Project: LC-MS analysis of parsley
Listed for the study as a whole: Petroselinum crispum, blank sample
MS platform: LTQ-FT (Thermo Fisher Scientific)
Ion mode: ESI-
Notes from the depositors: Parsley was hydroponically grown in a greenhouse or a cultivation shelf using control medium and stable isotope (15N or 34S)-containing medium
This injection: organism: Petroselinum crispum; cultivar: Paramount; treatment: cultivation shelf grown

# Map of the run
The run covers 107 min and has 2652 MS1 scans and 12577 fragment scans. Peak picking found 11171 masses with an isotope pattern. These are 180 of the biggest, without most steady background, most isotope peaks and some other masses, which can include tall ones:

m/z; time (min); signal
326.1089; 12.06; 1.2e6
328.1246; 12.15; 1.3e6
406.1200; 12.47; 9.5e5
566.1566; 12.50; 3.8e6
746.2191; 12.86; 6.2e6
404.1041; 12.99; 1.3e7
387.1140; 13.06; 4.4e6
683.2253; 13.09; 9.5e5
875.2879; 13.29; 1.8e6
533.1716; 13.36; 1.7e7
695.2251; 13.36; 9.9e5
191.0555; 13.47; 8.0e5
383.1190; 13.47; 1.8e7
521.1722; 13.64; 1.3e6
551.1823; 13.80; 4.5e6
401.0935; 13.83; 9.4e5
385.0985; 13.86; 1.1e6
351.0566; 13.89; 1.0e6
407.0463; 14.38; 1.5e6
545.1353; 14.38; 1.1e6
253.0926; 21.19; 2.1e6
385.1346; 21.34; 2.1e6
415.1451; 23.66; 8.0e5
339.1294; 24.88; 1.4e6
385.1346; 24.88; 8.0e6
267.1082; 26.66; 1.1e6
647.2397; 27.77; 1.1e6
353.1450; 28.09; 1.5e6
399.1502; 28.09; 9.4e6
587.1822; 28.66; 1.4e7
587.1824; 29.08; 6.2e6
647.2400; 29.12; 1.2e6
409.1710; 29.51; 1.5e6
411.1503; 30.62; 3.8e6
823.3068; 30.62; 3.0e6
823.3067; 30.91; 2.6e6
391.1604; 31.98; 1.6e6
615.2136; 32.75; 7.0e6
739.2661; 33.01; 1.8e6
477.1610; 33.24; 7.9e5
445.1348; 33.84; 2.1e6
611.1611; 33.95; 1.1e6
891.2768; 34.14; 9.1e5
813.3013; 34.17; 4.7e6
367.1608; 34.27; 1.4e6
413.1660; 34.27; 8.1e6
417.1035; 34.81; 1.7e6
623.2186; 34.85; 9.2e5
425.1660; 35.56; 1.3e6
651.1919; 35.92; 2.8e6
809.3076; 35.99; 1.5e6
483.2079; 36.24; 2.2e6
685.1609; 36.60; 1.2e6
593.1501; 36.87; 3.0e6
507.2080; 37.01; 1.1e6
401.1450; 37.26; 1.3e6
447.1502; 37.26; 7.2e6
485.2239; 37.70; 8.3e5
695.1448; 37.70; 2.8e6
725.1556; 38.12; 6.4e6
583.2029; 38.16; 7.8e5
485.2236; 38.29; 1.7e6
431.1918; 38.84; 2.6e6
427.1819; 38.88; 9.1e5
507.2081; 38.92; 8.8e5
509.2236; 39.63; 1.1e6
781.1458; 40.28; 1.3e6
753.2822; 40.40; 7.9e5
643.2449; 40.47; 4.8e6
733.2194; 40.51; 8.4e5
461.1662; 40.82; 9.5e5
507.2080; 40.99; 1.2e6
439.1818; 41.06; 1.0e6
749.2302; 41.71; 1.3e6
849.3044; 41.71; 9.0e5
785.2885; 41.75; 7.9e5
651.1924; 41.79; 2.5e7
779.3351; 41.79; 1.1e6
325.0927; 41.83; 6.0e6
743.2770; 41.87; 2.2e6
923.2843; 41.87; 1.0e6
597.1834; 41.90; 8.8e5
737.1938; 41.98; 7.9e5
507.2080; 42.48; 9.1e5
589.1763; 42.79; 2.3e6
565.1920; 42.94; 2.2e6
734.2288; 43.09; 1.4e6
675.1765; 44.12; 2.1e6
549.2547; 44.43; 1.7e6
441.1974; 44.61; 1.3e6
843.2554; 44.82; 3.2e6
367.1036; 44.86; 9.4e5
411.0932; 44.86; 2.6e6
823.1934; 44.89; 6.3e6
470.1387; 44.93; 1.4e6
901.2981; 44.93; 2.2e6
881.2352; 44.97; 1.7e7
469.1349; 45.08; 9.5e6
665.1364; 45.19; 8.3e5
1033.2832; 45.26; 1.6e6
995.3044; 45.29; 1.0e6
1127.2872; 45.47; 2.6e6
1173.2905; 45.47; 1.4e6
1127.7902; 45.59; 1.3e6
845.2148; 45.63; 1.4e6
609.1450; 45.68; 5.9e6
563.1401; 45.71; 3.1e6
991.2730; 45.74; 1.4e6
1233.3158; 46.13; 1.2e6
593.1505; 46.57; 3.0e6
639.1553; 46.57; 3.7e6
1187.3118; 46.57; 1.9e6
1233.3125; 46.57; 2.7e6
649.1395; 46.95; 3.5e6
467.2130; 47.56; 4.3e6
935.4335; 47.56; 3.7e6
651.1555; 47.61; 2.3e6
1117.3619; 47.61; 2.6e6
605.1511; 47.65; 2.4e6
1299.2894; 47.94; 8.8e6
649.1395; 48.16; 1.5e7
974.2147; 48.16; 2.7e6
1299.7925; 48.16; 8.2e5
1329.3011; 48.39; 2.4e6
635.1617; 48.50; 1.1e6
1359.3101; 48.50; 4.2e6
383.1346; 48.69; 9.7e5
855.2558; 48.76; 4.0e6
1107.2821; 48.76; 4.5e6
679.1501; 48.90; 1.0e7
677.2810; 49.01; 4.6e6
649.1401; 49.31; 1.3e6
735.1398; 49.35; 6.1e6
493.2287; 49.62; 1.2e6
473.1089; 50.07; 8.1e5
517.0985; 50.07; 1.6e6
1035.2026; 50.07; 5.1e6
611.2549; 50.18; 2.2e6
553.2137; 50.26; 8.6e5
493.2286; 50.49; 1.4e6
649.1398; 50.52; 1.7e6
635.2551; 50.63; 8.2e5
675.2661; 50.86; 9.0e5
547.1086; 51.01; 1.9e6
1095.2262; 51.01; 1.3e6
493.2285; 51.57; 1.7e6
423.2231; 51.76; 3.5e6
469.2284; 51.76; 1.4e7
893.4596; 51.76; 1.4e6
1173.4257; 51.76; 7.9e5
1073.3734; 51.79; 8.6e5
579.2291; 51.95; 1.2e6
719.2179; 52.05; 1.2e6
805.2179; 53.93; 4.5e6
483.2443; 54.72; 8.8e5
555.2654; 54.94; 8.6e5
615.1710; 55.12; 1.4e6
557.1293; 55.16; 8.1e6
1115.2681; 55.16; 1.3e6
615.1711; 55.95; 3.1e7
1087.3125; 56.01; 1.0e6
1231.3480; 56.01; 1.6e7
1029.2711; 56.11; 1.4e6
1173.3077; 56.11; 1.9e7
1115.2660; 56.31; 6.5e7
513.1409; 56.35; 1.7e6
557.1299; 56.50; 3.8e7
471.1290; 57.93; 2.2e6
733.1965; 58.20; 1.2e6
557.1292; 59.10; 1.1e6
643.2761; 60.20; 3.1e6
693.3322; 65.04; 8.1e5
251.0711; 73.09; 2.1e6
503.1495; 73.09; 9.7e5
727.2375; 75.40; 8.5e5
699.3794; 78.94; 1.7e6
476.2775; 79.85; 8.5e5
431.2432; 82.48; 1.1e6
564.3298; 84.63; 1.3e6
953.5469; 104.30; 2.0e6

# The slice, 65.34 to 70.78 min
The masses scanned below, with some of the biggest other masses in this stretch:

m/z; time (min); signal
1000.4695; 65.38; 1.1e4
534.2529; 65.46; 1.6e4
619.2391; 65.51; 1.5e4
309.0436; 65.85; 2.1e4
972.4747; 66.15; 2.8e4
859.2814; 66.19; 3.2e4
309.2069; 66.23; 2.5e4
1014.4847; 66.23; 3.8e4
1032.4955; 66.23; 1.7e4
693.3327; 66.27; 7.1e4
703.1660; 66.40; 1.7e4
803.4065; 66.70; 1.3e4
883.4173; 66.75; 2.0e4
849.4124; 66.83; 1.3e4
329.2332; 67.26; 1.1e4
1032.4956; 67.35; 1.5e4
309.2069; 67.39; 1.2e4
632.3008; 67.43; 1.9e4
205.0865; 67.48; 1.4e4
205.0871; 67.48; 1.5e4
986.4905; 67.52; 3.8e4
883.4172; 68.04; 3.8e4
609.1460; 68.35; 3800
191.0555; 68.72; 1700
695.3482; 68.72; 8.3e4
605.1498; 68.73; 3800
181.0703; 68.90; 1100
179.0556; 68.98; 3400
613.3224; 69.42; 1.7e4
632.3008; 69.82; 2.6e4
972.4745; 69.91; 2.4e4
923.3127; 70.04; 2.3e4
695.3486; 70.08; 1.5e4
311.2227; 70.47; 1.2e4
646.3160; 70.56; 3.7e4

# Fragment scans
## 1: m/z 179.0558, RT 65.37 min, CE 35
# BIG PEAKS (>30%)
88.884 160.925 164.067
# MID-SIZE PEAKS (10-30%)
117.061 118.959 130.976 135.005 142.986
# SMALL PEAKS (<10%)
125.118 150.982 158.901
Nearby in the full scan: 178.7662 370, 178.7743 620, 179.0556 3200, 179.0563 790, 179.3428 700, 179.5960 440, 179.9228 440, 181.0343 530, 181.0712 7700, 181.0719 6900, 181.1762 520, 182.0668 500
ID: Best ion formula, uncertain: C6H11O6-. This scan alone may not settle the call. Some main peaks are unassigned, so the spectrum may be mixed.

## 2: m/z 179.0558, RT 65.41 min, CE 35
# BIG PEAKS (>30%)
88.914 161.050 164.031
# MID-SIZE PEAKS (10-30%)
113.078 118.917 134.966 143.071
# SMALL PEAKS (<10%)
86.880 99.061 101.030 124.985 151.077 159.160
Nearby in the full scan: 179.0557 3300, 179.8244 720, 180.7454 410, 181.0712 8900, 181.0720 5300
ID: Likely formula C6H12O6 ([M-H]-, ion C6H11O6-). Some main peaks are unassigned, so the spectrum may be mixed.

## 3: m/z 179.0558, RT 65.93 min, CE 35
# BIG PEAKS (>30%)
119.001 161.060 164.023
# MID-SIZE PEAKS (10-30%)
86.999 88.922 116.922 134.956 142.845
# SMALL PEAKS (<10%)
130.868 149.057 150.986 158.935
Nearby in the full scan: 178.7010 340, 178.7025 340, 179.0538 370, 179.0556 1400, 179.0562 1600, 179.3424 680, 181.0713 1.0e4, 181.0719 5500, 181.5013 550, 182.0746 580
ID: Best ion formula, uncertain: C6H11O6-. This scan alone may not settle the call. Some main peaks are unassigned, so the spectrum may be mixed. The spectrum may be mixed.

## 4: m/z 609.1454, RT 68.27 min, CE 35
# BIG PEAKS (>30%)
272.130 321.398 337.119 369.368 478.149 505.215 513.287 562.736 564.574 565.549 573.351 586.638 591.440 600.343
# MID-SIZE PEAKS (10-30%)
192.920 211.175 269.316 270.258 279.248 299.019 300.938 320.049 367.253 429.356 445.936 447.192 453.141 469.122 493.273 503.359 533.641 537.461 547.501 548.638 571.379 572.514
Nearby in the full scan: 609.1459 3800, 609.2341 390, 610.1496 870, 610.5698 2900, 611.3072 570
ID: Best ion formula, uncertain: C27H29O16-. Some main peaks are unassigned, so the spectrum may be mixed.

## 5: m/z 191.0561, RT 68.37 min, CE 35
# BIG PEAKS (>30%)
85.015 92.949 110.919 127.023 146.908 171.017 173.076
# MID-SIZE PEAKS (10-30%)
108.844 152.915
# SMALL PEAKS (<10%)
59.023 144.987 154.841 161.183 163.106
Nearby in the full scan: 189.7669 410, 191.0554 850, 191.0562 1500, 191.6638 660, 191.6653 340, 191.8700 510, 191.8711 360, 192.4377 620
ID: Best ion formula, uncertain: C7H11O6-. This scan alone may not settle the call. Some main peaks are unassigned, so the spectrum may be mixed. The spectrum may be mixed.

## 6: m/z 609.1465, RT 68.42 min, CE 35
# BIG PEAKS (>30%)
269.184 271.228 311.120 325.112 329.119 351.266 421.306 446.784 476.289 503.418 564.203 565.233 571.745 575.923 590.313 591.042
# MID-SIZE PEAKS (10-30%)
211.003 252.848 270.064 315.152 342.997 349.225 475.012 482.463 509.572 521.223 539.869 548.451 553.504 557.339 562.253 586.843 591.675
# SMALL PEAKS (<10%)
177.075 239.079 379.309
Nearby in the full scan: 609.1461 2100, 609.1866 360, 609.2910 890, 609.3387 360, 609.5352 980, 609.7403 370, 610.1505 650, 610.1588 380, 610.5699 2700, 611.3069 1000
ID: Best ion formula, uncertain: C27H29O16-. Some main peaks are unassigned, so the spectrum may be mixed. The spectrum may be mixed.

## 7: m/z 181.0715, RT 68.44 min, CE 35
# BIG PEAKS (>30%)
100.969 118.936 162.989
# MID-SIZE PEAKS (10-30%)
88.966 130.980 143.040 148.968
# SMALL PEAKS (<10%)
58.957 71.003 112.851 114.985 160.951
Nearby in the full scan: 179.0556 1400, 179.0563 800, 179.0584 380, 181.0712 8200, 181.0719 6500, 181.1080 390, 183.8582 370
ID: The ion is C6H13O6-. This scan alone may not settle the call. Some main peaks are unassigned, so the spectrum may be mixed. The spectrum may be mixed.

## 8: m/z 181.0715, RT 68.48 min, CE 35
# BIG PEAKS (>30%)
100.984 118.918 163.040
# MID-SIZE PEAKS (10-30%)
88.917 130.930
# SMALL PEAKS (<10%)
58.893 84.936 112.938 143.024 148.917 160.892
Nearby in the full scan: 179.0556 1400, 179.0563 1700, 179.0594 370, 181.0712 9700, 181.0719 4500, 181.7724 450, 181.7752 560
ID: Best ion formula, uncertain: C6H13O6-. Some main peaks are unassigned, so the spectrum may be mixed.

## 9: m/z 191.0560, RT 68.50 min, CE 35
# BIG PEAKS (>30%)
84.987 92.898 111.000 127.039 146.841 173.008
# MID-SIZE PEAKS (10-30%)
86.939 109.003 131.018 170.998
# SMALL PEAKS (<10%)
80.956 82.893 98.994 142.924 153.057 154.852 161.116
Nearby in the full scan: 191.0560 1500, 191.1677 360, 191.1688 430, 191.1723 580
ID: Likely formula C7H12O6 ([M-H]-, ion C7H11O6-). Some main peaks are unassigned, so the spectrum may be mixed.

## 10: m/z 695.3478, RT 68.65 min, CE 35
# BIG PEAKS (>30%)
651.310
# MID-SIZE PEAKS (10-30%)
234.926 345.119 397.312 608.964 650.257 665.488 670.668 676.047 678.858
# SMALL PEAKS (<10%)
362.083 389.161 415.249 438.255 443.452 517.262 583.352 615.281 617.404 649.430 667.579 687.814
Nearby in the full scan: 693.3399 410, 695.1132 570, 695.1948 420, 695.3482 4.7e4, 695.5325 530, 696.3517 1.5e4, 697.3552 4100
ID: Ranked ion formulas (unconfirmed): C27H60N4O10PS2-, score 0.11. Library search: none.

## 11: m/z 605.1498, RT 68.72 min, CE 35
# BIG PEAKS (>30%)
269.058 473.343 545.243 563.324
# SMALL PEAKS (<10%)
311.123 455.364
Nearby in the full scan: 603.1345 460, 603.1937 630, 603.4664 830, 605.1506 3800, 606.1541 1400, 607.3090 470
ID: Best ion formula, uncertain: C28H29O15-. This scan alone may not settle the call. Some main peaks are unassigned, so the spectrum may be mixed.

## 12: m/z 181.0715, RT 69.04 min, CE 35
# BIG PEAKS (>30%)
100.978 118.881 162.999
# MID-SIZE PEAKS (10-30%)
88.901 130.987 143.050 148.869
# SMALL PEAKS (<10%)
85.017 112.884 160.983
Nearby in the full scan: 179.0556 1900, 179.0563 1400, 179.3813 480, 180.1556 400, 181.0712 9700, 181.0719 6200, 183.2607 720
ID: Best ion formula, uncertain: C6H13O6-. Some main peaks are unassigned, so the spectrum may be mixed.

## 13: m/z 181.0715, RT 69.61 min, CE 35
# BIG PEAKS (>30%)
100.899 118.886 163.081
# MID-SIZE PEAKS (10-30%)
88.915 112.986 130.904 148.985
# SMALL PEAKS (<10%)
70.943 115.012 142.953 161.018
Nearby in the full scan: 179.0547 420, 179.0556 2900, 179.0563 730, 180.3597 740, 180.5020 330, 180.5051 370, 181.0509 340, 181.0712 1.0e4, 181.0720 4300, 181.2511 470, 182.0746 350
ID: Best ion formula, uncertain: C6H13O6-. Some main peaks are unassigned, so the spectrum may be mixed.

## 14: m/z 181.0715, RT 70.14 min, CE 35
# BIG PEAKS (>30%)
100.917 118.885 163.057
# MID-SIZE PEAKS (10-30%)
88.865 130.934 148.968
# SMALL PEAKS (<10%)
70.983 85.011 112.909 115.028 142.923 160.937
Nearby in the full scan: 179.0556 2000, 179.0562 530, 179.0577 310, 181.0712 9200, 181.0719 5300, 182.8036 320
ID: Best ion formula, uncertain: C6H13O6-. Some main peaks are unassigned, so the spectrum may be mixed.

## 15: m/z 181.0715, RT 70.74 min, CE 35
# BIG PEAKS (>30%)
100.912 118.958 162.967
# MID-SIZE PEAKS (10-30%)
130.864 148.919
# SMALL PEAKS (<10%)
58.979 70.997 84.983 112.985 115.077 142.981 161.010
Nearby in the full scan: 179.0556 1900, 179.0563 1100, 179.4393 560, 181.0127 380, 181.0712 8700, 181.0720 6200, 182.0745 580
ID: Best ion formula, uncertain: C6H13O6-. Some main peaks are unassigned, so the spectrum may be mixed.

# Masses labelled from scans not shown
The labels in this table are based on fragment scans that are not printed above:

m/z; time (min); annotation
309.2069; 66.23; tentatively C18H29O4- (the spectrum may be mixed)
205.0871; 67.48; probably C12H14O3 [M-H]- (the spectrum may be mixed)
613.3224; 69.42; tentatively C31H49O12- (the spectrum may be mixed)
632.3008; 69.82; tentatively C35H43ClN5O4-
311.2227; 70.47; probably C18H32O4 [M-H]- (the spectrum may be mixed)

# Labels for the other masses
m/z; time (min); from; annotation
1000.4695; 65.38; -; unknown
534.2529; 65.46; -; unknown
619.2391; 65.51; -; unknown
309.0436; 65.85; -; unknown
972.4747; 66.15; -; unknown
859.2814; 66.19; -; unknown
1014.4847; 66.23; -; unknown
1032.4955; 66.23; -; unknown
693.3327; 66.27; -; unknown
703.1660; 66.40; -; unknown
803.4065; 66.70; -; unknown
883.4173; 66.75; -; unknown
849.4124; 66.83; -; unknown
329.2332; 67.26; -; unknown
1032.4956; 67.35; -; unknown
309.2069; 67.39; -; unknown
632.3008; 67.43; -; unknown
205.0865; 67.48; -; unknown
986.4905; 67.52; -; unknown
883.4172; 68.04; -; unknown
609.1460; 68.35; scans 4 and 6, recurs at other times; tentatively C27H29O16- (the spectrum may be mixed) (perhaps background, or a peak's tail)
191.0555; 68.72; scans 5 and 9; probably C7H12O6 [M-H]- (the spectrum may be mixed)
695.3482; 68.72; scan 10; unknown
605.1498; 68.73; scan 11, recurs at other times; tentatively C28H29O15- (the spectrum may be mixed) (perhaps background, or a peak's tail)
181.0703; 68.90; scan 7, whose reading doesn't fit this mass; unknown
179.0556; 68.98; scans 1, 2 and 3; probably C6H12O6 [M-H]- (the spectrum may be mixed)
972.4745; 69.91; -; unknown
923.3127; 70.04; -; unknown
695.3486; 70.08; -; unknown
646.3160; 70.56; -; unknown